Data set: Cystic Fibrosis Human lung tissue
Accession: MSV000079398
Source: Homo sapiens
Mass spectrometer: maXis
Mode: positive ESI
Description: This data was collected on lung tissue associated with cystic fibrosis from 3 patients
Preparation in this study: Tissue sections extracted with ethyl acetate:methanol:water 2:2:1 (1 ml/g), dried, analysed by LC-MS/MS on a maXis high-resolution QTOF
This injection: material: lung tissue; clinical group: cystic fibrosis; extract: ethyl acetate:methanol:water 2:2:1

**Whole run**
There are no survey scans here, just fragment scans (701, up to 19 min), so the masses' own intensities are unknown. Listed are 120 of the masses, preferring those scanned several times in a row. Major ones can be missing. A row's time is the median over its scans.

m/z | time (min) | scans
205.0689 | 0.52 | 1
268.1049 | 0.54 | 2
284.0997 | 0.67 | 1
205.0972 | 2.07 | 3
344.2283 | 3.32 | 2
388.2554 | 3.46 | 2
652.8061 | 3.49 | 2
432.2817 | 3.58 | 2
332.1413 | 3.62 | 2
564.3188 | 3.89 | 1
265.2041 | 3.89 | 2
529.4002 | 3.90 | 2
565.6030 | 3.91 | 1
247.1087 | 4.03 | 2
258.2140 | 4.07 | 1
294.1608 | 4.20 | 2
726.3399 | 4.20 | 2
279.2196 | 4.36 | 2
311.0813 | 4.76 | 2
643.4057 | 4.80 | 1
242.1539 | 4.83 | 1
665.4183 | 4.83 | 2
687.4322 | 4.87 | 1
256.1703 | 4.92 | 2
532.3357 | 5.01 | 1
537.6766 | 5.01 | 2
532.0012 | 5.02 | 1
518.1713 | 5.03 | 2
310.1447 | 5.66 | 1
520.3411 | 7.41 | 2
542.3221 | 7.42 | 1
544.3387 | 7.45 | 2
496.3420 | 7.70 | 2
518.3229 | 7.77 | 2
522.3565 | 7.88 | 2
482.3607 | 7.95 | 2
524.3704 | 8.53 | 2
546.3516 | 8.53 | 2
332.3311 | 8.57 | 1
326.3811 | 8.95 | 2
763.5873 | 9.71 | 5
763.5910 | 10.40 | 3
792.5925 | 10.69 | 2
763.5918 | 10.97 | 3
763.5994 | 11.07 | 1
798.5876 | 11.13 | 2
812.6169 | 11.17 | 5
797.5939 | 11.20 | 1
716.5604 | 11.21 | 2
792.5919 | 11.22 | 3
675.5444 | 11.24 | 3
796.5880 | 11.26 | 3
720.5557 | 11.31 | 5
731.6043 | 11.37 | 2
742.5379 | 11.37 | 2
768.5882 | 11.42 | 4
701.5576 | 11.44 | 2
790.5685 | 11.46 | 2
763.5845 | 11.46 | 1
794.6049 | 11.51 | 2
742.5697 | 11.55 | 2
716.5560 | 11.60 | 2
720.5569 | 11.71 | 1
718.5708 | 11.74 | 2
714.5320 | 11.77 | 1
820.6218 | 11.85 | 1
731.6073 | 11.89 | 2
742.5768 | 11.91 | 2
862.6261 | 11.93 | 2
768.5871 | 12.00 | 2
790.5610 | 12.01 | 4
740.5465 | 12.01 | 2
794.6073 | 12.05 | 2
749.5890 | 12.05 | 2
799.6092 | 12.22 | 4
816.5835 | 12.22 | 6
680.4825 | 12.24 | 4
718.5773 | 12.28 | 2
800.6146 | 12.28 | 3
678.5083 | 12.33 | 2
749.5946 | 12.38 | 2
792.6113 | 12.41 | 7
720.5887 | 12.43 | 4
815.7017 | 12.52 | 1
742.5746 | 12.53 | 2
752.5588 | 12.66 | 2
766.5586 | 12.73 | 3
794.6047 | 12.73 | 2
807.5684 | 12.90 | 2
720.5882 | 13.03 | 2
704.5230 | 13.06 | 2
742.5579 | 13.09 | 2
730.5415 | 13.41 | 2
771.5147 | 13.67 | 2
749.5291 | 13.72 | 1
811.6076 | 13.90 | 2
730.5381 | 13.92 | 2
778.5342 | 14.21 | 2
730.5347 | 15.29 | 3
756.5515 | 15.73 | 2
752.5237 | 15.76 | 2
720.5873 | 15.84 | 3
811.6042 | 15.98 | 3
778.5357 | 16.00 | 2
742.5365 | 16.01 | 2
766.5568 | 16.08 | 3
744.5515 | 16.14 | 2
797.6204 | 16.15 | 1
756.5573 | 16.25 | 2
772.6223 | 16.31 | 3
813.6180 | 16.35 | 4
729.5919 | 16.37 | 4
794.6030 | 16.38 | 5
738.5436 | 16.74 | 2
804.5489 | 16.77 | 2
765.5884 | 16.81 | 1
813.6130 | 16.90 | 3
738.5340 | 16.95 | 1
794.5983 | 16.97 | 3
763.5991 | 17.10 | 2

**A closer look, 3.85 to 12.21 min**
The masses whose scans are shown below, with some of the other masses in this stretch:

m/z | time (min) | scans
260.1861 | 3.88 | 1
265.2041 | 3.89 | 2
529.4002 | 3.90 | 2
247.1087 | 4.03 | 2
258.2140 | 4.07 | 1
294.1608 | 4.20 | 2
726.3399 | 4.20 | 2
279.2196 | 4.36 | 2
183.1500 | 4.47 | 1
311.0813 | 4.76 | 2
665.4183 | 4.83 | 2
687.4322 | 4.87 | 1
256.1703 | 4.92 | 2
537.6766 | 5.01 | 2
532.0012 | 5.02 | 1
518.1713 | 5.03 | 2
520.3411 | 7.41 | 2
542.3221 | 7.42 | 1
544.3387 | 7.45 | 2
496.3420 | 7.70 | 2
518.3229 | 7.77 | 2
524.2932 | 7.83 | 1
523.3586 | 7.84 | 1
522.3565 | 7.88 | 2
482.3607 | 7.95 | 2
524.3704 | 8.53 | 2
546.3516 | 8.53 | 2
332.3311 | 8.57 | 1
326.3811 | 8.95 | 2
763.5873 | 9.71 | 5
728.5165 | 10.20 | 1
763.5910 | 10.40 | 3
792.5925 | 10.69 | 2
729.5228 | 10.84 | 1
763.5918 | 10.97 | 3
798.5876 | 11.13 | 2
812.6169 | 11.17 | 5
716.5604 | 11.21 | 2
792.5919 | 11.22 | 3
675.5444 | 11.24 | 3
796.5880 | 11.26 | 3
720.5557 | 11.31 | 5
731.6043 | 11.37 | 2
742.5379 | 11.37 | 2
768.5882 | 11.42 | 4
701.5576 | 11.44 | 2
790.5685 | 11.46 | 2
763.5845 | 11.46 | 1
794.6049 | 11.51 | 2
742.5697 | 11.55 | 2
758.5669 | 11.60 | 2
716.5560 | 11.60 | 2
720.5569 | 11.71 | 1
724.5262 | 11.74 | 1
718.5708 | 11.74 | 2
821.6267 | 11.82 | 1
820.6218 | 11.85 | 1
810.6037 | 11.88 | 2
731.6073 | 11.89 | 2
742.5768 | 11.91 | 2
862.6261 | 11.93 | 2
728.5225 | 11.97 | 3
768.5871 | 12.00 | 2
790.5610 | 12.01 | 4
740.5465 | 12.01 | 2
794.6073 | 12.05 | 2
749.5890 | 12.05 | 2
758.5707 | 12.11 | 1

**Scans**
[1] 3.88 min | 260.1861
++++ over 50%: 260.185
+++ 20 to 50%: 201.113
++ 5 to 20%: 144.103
Neutral losses: C3H9N to 201.113. Fragment formulas: 201.113 C10H17O4+, 144.103 C7H14NO2+. Composition C13H26NO4+; not identified further. Confidence 0.99.

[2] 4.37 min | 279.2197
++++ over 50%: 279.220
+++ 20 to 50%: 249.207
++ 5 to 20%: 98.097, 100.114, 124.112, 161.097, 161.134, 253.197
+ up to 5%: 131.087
Small ions: 98.097 C6H12N+.

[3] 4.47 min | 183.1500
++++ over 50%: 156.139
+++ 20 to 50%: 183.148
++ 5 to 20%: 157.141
Neutral losses: HCN to 156.139. Ion C10H19N2O+, likely [M+H]+ of C10H18N2O; structure open. Confidence 0.86.

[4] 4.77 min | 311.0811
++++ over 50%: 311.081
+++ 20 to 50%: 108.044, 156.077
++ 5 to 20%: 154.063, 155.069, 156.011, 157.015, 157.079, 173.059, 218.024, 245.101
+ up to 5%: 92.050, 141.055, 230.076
Peaks explained: 156.077 C6H10N3O2+, 156.011 C6H6NO2S+, 108.044 C6H6NO+. Likely Sulfadimethoxine, COc1cc(NS(=O)(=O)c2ccc(N)cc2)nc(OC)n1 (C12H14N4O4S, [M+H]+). Confidence 0.78. Class: Benzene and substituted derivatives.
Ranked candidates for C12H14N4O4S [M+H]+:
  0.78 Sulfadimethoxine, COc1cc(NS(=O)(=O)c2ccc(N)cc2)nc(OC)n1
  0.09 sulphamoprine, COc1cc(OC)nc(NS(=O)(=O)c2ccc(N)cc2)n1
  0.05 Sulfadoxine, COc1ncnc(NS(=O)(=O)c2ccc(N)cc2)c1OC
  0.08 something else

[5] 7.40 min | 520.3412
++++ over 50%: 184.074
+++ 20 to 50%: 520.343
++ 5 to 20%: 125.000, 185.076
lysophosphatidylcholine; LPC 18:2; C26H50NO7P; [M+H]+. Double-bond position and branching are not determined.

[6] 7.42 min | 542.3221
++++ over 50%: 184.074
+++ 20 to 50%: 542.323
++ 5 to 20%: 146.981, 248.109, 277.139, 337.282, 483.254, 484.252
Comes out with scan 5, and together they fit one molecule, C26H50NO7P, as [M+H]+ there and [M+Na]+ here. That would make the ion C26H50NNaO7P+.

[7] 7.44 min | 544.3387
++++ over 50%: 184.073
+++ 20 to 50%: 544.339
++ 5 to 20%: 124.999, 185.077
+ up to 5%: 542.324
A weak lead: LPC 20:4, C28H50NO7P, [M+H]+. Confidence 0.53.

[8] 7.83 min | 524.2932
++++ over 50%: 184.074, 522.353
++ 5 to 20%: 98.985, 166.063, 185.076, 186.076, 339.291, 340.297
Fragments: 339.291 C21H39O3+, 166.063 C5H13NO3P+. Ion C24H47NO9P+, likely [M+H]+ of C24H46NO9P; structure open. Confidence 0.94. Class: Glycerophospholipids.

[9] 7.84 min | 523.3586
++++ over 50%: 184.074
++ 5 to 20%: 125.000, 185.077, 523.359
Composition C26H53NO7P+; not identified further. The selected precursor is its M+1 isotope peak. Confidence 0.98.

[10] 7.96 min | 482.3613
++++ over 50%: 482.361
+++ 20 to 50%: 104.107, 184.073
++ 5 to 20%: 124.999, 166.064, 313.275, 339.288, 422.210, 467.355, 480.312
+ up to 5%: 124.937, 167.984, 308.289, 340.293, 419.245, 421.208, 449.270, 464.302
Probably LPC O-16:0, C24H52NO6P, as [M+H]+. A better scan would help confirm this. Confidence 0.71.

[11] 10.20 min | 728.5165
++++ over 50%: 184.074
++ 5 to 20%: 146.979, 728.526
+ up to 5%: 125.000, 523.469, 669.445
Ion formula probably C38H76NNaO8P+. Confidence 0.87.

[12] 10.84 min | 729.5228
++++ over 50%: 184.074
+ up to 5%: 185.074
A weak lead: PC 32:3, C40H74NO8P, [M+H]+. The selected precursor is its M+1 isotope peak. Confidence 0.54.

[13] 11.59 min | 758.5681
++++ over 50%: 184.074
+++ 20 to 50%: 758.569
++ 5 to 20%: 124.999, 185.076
phosphatidylcholine; PC 34:2; C42H80NO8P; [M+H]+. Only the total of carbons and double bonds is known.

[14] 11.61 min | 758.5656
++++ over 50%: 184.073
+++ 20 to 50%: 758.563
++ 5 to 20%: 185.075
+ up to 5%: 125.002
[M+H]+ of PC 34:2, C42H80NO8P. Confidence 0.97.

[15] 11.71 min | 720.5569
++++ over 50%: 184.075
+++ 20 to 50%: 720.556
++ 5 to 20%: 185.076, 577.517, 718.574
Level 3: PC 31:0 | C39H78NO8P | [M+H]+.

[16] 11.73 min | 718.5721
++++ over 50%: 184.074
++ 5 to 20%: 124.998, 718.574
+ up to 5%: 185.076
[M+H]+ of PC O-32:1, C40H80NO7P (rule-based lipid annotation). Only the total of carbons and double bonds is known.

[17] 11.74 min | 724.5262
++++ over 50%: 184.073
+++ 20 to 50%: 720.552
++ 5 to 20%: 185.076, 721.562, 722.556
Ion formula probably C41H75NO7P+. Confidence 0.82. Class: Glycerophospholipids.

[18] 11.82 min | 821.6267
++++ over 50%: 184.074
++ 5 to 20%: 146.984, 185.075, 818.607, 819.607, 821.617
Probably PC O-40:6, C48H86NO7P, as [M+H]+. The selected precursor is its M+1 isotope peak. Confidence 0.79.

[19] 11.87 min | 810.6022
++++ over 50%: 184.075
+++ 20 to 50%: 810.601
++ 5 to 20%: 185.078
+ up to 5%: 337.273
Level 3: PC 38:4 | C46H84NO8P | [M+H]+. Only the total of carbons and double bonds is known.

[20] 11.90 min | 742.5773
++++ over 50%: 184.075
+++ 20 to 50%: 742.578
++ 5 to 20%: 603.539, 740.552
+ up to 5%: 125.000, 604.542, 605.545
Level 3: PC O-34:3 | C42H80NO7P | [M+H]+. Only the total of carbons and double bonds is known.

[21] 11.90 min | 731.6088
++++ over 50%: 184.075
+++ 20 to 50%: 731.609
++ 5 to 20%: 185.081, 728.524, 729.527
Lipid: SM 36:1;O2 (C41H83N2O6P, [M+H]+).

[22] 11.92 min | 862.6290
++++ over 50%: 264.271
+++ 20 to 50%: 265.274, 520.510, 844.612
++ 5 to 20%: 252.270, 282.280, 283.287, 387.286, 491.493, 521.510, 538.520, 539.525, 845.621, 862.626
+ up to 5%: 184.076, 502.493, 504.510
Losses: H2O (water) to 844.612. C46H87NO13, seen as [M+H]+: Hex2Cer 18:1;O2/16:0.

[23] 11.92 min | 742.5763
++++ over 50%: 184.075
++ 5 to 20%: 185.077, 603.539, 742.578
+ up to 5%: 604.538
Level 3: PC O-34:3 | C42H80NO7P | [M+H]+. Only the total of carbons and double bonds is known.

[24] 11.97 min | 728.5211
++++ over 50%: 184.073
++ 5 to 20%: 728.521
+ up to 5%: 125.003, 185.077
Ion C40H75NO8P+, likely [M+H]+ of C40H74NO8P; structure open. Confidence 0.97. Class: Glycerophospholipids.

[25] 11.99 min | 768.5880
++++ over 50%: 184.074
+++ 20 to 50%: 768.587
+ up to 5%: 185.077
ether phosphatidylcholine; PC O-36:4; C44H82NO7P; [M+H]+. Only the total of carbons and double bonds is known.

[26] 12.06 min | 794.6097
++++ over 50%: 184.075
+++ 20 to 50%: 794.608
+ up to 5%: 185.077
Level 3: PC O-38:5 | C46H84NO7P | [M+H]+. Sum composition; the individual chains are not resolved.

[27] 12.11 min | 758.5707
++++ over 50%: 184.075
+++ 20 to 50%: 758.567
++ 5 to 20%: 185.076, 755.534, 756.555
[M+H]+ of PC 34:2, C42H80NO8P. Confidence 0.96.

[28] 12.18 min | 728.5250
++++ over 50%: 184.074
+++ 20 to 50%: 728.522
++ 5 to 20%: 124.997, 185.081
Ion C40H75NO8P+, likely [M+H]+ of C40H74NO8P; structure open. Confidence 0.92. Class: Glycerophospholipids.

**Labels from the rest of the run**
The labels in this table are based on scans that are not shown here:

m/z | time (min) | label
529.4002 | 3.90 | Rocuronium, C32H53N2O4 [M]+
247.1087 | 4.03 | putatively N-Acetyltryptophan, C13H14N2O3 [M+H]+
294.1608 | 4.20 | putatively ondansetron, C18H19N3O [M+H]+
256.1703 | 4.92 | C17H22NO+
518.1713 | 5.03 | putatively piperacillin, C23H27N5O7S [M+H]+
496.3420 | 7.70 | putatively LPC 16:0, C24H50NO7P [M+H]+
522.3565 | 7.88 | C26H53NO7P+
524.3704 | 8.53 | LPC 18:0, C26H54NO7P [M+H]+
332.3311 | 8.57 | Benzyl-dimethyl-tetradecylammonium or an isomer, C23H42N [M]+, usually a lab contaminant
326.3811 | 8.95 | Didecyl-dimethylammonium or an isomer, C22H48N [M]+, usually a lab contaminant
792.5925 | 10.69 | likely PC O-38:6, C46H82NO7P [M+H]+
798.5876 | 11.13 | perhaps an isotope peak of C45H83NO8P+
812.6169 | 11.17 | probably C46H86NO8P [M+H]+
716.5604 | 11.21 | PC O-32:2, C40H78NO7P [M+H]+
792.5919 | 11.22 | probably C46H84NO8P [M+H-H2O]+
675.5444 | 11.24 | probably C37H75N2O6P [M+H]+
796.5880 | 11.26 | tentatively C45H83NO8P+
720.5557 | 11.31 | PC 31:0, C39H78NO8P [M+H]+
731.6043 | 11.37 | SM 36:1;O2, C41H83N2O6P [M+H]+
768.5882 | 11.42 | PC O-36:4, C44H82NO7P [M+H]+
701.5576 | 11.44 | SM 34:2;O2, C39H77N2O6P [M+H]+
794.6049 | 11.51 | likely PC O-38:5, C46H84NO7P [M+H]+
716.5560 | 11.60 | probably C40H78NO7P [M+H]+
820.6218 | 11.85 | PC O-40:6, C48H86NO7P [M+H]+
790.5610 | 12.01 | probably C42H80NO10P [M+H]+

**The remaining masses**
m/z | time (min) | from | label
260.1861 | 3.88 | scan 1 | C13H26NO4+
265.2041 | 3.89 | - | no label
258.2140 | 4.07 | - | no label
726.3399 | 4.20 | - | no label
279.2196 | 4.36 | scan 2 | no label
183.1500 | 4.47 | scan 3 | probably C10H18N2O [M+H]+
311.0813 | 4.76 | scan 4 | likely Sulfadimethoxine, C12H14N4O4S [M+H]+, often an added standard
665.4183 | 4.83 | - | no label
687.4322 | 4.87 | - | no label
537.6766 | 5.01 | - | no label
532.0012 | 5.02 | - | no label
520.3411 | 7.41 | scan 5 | LPC 18:2, C26H50NO7P [M+H]+
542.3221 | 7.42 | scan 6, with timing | probably [M+Na]+ of the molecule that gives 520.3411 (LPC 18:2)
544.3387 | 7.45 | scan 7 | tentatively LPC 20:4, C28H50NO7P [M+H]+
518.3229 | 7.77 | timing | probably [M+Na]+ of the molecule that gives 496.3420 (putatively LPC 16:0)
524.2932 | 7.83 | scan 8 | probably C24H46NO9P [M+H]+
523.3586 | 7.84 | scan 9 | perhaps an isotope peak of C26H53NO7P+
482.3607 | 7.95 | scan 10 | likely LPC O-16:0, C24H52NO6P [M+H]+
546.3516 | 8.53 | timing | probably [M+Na]+ of the molecule that gives 524.3704 (LPC 18:0)
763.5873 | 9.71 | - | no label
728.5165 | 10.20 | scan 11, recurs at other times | tentatively C38H76NNaO8P+ (perhaps background, or a peak's tail)
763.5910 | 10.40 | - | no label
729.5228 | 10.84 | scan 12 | perhaps an isotope peak of C40H75NO8P+
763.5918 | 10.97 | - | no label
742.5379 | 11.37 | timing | probably [M+Na]+ of the molecule that gives 720.5557 (PC 31:0)
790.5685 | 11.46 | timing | probably [M+Na]+ of the molecule that gives 768.5882 (PC O-36:4)
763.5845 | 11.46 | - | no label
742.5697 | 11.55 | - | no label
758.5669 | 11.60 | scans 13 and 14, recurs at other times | PC 34:2, C42H80NO8P [M+H]+ (perhaps background, or a peak's tail)
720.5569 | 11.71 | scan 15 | PC 31:0, C39H78NO8P [M+H]+
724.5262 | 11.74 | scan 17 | tentatively C41H75NO7P+
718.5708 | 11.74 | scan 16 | PC O-32:1, C40H80NO7P [M+H]+
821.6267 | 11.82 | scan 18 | perhaps an isotope peak of C48H87NO7P+
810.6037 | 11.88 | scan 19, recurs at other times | PC 38:4, C46H84NO8P [M+H]+ (perhaps background, or a peak's tail)
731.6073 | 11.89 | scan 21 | SM 36:1;O2, C41H83N2O6P [M+H]+
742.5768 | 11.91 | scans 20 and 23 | PC O-34:3, C42H80NO7P [M+H]+
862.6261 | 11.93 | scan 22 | putatively Hex2Cer 18:1;O2/16:0, C46H87NO13 [M+H]+
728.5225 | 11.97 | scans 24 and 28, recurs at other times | probably C40H74NO8P [M+H]+ (perhaps background, or a peak's tail)
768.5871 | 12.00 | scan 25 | PC O-36:4, C44H82NO7P [M+H]+
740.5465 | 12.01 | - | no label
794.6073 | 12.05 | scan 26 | PC O-38:5, C46H84NO7P [M+H]+
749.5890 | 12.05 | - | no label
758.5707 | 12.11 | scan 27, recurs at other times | PC 34:2, C42H80NO8P [M+H]+ (perhaps background, or a peak's tail)

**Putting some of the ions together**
- At 7.41 min, 2 masses probably come from one molecule, LPC 18:2 (C26H50NO7P): 520.3411 [M+H]+ and 542.3221 [M+Na]+.
- At 7.70 min, 2 masses probably come from one molecule, putatively LPC 16:0 (C24H50NO7P): 496.3420 [M+H]+ and 518.3229 [M+Na]+.
- At 8.53 min, 2 masses probably come from one molecule, LPC 18:0 (C26H54NO7P): 524.3704 [M+H]+ and 546.3516 [M+Na]+.
- At 11.31 min, 2 masses probably come from one molecule, PC 31:0 (C39H78NO8P): 720.5557 [M+H]+ and 742.5379 [M+Na]+.
- At 11.42 min, 2 masses probably come from one molecule, PC O-36:4 (C44H82NO7P): 768.5882 [M+H]+ and 790.5685 [M+Na]+.